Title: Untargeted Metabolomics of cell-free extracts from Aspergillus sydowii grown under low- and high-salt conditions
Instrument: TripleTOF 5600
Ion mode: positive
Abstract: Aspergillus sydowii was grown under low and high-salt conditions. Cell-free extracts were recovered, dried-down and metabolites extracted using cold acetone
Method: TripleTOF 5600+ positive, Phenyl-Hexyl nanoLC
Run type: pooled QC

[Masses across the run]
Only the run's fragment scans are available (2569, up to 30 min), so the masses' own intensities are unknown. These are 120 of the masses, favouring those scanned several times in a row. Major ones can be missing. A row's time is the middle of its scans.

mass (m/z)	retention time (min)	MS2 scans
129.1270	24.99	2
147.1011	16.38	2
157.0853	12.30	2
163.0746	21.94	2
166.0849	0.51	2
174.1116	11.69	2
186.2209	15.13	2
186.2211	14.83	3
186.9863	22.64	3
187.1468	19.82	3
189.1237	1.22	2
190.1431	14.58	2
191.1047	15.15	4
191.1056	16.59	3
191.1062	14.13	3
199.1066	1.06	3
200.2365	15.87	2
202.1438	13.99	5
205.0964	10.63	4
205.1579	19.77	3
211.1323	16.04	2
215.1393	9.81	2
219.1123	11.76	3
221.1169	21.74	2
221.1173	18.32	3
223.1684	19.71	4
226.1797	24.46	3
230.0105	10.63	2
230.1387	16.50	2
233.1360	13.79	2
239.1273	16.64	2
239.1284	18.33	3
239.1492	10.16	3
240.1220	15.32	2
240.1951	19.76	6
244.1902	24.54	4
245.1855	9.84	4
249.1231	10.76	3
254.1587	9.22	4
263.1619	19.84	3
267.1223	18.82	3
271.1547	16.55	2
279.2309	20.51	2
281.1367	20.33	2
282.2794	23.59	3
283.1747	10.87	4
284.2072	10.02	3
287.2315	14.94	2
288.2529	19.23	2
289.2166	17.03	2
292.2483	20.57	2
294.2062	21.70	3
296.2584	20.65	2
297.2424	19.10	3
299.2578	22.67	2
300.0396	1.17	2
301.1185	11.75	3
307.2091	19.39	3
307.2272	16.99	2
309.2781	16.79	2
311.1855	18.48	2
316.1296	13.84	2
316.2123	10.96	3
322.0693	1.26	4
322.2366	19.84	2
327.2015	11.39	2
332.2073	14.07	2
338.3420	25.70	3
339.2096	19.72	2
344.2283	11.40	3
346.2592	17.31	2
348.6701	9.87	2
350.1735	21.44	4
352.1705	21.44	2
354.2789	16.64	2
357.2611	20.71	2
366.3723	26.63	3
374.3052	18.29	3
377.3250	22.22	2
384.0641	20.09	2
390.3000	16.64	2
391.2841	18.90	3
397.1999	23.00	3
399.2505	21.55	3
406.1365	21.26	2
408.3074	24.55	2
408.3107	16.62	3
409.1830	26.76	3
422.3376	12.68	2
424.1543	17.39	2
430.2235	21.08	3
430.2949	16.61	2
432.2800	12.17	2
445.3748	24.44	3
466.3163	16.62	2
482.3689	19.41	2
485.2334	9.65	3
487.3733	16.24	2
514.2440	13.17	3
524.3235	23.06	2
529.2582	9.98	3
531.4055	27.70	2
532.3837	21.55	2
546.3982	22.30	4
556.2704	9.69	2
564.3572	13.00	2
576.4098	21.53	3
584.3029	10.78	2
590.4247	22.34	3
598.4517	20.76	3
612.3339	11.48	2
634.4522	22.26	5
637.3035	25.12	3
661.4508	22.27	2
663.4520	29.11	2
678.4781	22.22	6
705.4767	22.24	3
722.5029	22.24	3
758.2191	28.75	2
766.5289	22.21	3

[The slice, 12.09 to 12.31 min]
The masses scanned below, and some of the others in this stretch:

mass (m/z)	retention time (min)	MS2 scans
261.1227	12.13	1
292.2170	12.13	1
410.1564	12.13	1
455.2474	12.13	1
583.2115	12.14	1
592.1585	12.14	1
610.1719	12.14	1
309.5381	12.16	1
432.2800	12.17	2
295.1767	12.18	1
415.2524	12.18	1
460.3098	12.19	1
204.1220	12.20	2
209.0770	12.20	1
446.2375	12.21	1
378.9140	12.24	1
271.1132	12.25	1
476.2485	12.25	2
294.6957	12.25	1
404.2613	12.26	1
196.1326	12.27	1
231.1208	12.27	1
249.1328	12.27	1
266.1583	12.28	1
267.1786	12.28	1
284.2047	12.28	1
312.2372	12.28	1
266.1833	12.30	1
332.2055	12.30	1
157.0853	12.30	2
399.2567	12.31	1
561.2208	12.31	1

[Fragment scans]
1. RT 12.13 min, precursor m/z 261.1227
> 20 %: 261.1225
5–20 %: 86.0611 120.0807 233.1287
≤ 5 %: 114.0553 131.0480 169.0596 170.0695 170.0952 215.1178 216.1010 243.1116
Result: Assigned product ions: 233.1287 C13H17N2O2+, 120.0807 C8H10N+. Tentative: cyclo(Phe-4-Hyp) (C14H16N2O3, [M+H]+), O=C1NC(Cc2ccccc2)C(=O)N2CC(O)CC12, or a close isomer.

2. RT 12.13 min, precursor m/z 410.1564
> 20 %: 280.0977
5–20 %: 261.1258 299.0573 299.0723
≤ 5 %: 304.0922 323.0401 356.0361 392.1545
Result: Ranked ion formulas (unconfirmed): C23H24NO6+ 0.13.

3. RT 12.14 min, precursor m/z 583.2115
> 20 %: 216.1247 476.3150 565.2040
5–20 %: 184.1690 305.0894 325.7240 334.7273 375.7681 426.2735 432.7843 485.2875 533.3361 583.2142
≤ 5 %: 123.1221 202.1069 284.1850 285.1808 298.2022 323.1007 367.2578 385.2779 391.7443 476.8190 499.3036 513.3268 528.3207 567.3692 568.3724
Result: Losses from the precursor: H2O to 565.2040. Ranked ion formulas (unconfirmed): C26H35N2O13+ 0.14.

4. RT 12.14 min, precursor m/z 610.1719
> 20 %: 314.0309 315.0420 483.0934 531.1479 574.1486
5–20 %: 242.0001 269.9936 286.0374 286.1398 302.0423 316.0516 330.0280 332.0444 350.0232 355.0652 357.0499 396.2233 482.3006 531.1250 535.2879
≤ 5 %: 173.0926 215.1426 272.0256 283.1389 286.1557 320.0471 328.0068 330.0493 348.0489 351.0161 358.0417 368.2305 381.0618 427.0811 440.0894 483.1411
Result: Ranked ion formulas (unconfirmed): C22H32N3O17+ 0.08.

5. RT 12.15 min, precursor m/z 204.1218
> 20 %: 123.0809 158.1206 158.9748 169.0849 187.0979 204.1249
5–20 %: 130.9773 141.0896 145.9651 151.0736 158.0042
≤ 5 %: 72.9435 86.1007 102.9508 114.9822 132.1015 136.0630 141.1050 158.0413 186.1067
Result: Losses from the precursor: H2O + NH3 to 169.0849. Ion formula C9H18NO4+; adduct and structure open. This scan alone may not settle the call.

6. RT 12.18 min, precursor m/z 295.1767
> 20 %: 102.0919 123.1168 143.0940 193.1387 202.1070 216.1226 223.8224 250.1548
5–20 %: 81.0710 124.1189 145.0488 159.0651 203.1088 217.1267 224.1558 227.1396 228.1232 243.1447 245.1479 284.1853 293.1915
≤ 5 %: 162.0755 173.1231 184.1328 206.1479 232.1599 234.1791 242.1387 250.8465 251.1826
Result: Losses from the precursor: CH3NO to 250.1548. Fragments with one fitting formula: 81.0710 C6H9+.

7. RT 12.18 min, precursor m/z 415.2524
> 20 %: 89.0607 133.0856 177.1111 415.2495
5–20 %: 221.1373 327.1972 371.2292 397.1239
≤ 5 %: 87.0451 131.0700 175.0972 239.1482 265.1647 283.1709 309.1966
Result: Assigned product ions: 371.2292 C16H35O9+, 265.1647 C12H25O6+, 221.1373 C10H21O5+, 177.1111 C8H17O4+, 133.0856 C6H13O3+, 89.0607 C4H9O2+. Level 2: Nonaethylene glycol | C18H38O10 | [M+H]+ | OCCOCCOCCOCCOCCOCCOCCOCCOCCO

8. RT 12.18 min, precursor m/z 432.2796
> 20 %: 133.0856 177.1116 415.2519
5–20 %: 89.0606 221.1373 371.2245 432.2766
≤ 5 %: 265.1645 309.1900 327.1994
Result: Comes out with scan 7, and together they fit one molecule, C18H38O10, as [M+H]+ there and [M+NH4]+ here. Losses from the precursor: NH3 to 415.2519. Peaks explained: 415.2519 C18H39O10+, 133.0856 C6H13O3+. Likely Nonaethylene glycol, OCCOCCOCCOCCOCCOCCOCCOCCOCCO (C18H38O10, [M+NH4]+).
Possible structures for C18H38O10 [M+NH4]+ (probability):
Nonaethylene glycol, OCCOCCOCCOCCOCCOCCOCCOCCOCCO, p=86%
not listed, p=14%

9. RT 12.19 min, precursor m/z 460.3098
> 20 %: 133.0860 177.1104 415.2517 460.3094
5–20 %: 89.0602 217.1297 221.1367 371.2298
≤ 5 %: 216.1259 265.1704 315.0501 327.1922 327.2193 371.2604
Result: Losses from the precursor: C2H7N to 415.2517. Fragments with one fitting formula: 89.0602 C4H9O2+.

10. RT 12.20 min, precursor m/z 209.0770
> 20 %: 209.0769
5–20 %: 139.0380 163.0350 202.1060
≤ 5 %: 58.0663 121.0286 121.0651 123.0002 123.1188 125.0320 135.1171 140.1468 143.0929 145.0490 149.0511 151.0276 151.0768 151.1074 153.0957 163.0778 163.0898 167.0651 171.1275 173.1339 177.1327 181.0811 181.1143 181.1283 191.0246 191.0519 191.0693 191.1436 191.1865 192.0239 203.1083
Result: Losses from the precursor: C2H6O to 163.0350. Tentative composition C9H14NaO4+. This ion alone may not settle the call.

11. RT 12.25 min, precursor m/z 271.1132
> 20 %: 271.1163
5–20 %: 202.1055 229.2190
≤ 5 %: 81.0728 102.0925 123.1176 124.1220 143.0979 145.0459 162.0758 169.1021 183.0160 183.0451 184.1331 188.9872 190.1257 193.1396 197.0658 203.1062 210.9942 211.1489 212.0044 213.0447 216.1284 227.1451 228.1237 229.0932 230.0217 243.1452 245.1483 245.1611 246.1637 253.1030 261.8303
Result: Losses from the precursor: H2O to 253.1030. Fragments with one fitting formula: 169.1021 C13H13+, 123.1176 C9H15+.

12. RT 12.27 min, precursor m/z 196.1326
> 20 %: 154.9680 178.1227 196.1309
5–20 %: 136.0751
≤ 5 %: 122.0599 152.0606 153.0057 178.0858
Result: Losses from the precursor: H2O to 178.1227. Ranked ion formulas (unconfirmed): C11H18NO2+ 0.95. The first would be C11H17NO2 as [M+H]+.

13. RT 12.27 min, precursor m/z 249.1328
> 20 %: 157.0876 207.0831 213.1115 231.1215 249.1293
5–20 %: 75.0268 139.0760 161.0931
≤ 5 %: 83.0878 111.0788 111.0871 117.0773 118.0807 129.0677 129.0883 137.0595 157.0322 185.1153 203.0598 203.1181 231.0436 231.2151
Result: Losses from the precursor: 2 H2O to 213.1115. Ranked ion formulas (unconfirmed): C11H21O6+ 0.81. The first would be C11H20O6 as [M+H]+. If C11H21O6+: fragments: 231.1215 C11H19O5+, 213.1115 C11H17O4+, 157.0876 C8H13O3+, 139.0760 C8H11O2+, 137.0595 C8H9O2+.

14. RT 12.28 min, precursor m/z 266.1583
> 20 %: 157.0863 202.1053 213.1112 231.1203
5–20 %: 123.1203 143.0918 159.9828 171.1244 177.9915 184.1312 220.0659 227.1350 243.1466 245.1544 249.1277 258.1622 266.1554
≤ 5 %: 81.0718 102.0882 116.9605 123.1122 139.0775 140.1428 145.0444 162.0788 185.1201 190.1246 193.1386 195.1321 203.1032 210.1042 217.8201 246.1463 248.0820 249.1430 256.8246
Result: Losses from the precursor: H2O + NH3 to 231.1203. Fragments with one fitting formula: 143.0918 C5H11N4O+.

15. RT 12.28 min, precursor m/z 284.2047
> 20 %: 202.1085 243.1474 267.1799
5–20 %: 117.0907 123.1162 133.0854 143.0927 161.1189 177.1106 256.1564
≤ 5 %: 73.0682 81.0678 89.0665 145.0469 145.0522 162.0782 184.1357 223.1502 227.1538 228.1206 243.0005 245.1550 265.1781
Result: Ion C12H30NO6+, likely [M+NH4]+ of C12H26O6; structure open.
Possible structures for C12H26O6 [M+NH4]+ (probability):
3,6,9,12,15-Pentaoxaheptadecan-1-ol, CCOCCOCCOCCOCCOCCO, p=40%
not listed, p=60%

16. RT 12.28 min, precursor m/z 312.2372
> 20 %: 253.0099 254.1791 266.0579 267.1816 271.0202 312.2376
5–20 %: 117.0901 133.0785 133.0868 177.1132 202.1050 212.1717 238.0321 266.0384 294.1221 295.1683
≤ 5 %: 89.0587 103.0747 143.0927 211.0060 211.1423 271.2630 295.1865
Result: Losses from the precursor: C2H7N to 267.1816. Tentative composition C14H34NO6+. The call may need more than this one scan.

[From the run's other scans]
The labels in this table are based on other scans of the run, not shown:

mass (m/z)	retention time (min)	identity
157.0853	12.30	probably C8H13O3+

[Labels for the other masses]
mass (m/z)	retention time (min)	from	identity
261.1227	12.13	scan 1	tentatively cyclo(Phe-4-Hyp) or an isomer, C14H16N2O3 [M+H]+
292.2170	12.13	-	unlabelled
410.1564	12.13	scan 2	unlabelled
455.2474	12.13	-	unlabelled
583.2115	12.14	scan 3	unlabelled
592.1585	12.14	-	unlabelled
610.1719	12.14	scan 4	unlabelled
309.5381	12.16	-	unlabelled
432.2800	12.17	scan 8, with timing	probably [M+NH4]+ of the molecule that gives 415.2524 (putatively Nonaethylene glycol), usually a lab contaminant
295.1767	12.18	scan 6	unlabelled
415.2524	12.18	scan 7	putatively Nonaethylene glycol, C18H38O10 [M+H]+, usually a lab contaminant
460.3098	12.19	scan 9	unlabelled
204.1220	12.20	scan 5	probably C9H18NO4+
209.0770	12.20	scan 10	tentatively C9H14NaO4+
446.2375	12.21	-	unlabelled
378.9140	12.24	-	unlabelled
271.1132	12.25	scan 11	unlabelled
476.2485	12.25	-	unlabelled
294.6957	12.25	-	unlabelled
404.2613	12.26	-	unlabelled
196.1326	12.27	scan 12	unlabelled
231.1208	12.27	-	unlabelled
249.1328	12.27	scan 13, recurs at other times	unlabelled (perhaps background, or a peak's tail)
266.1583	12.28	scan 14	unlabelled
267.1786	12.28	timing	probably [M+H]+ of the molecule that gives 284.2047 (C12H26O6)
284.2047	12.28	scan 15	probably C12H26O6 [M+NH4]+
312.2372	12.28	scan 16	tentatively C14H34NO6+
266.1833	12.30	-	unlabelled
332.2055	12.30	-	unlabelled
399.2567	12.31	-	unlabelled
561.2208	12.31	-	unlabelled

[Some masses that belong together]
- At 12.18 min, 2 masses probably come from one molecule, putatively Nonaethylene glycol (C18H38O10), usually a lab contaminant: 415.2524 [M+H]+ and 432.2800 [M+NH4]+.
- At 12.28 min, 2 masses probably come from one molecule, C12H26O6: 284.2047 [M+NH4]+ and 267.1786 [M+H]+.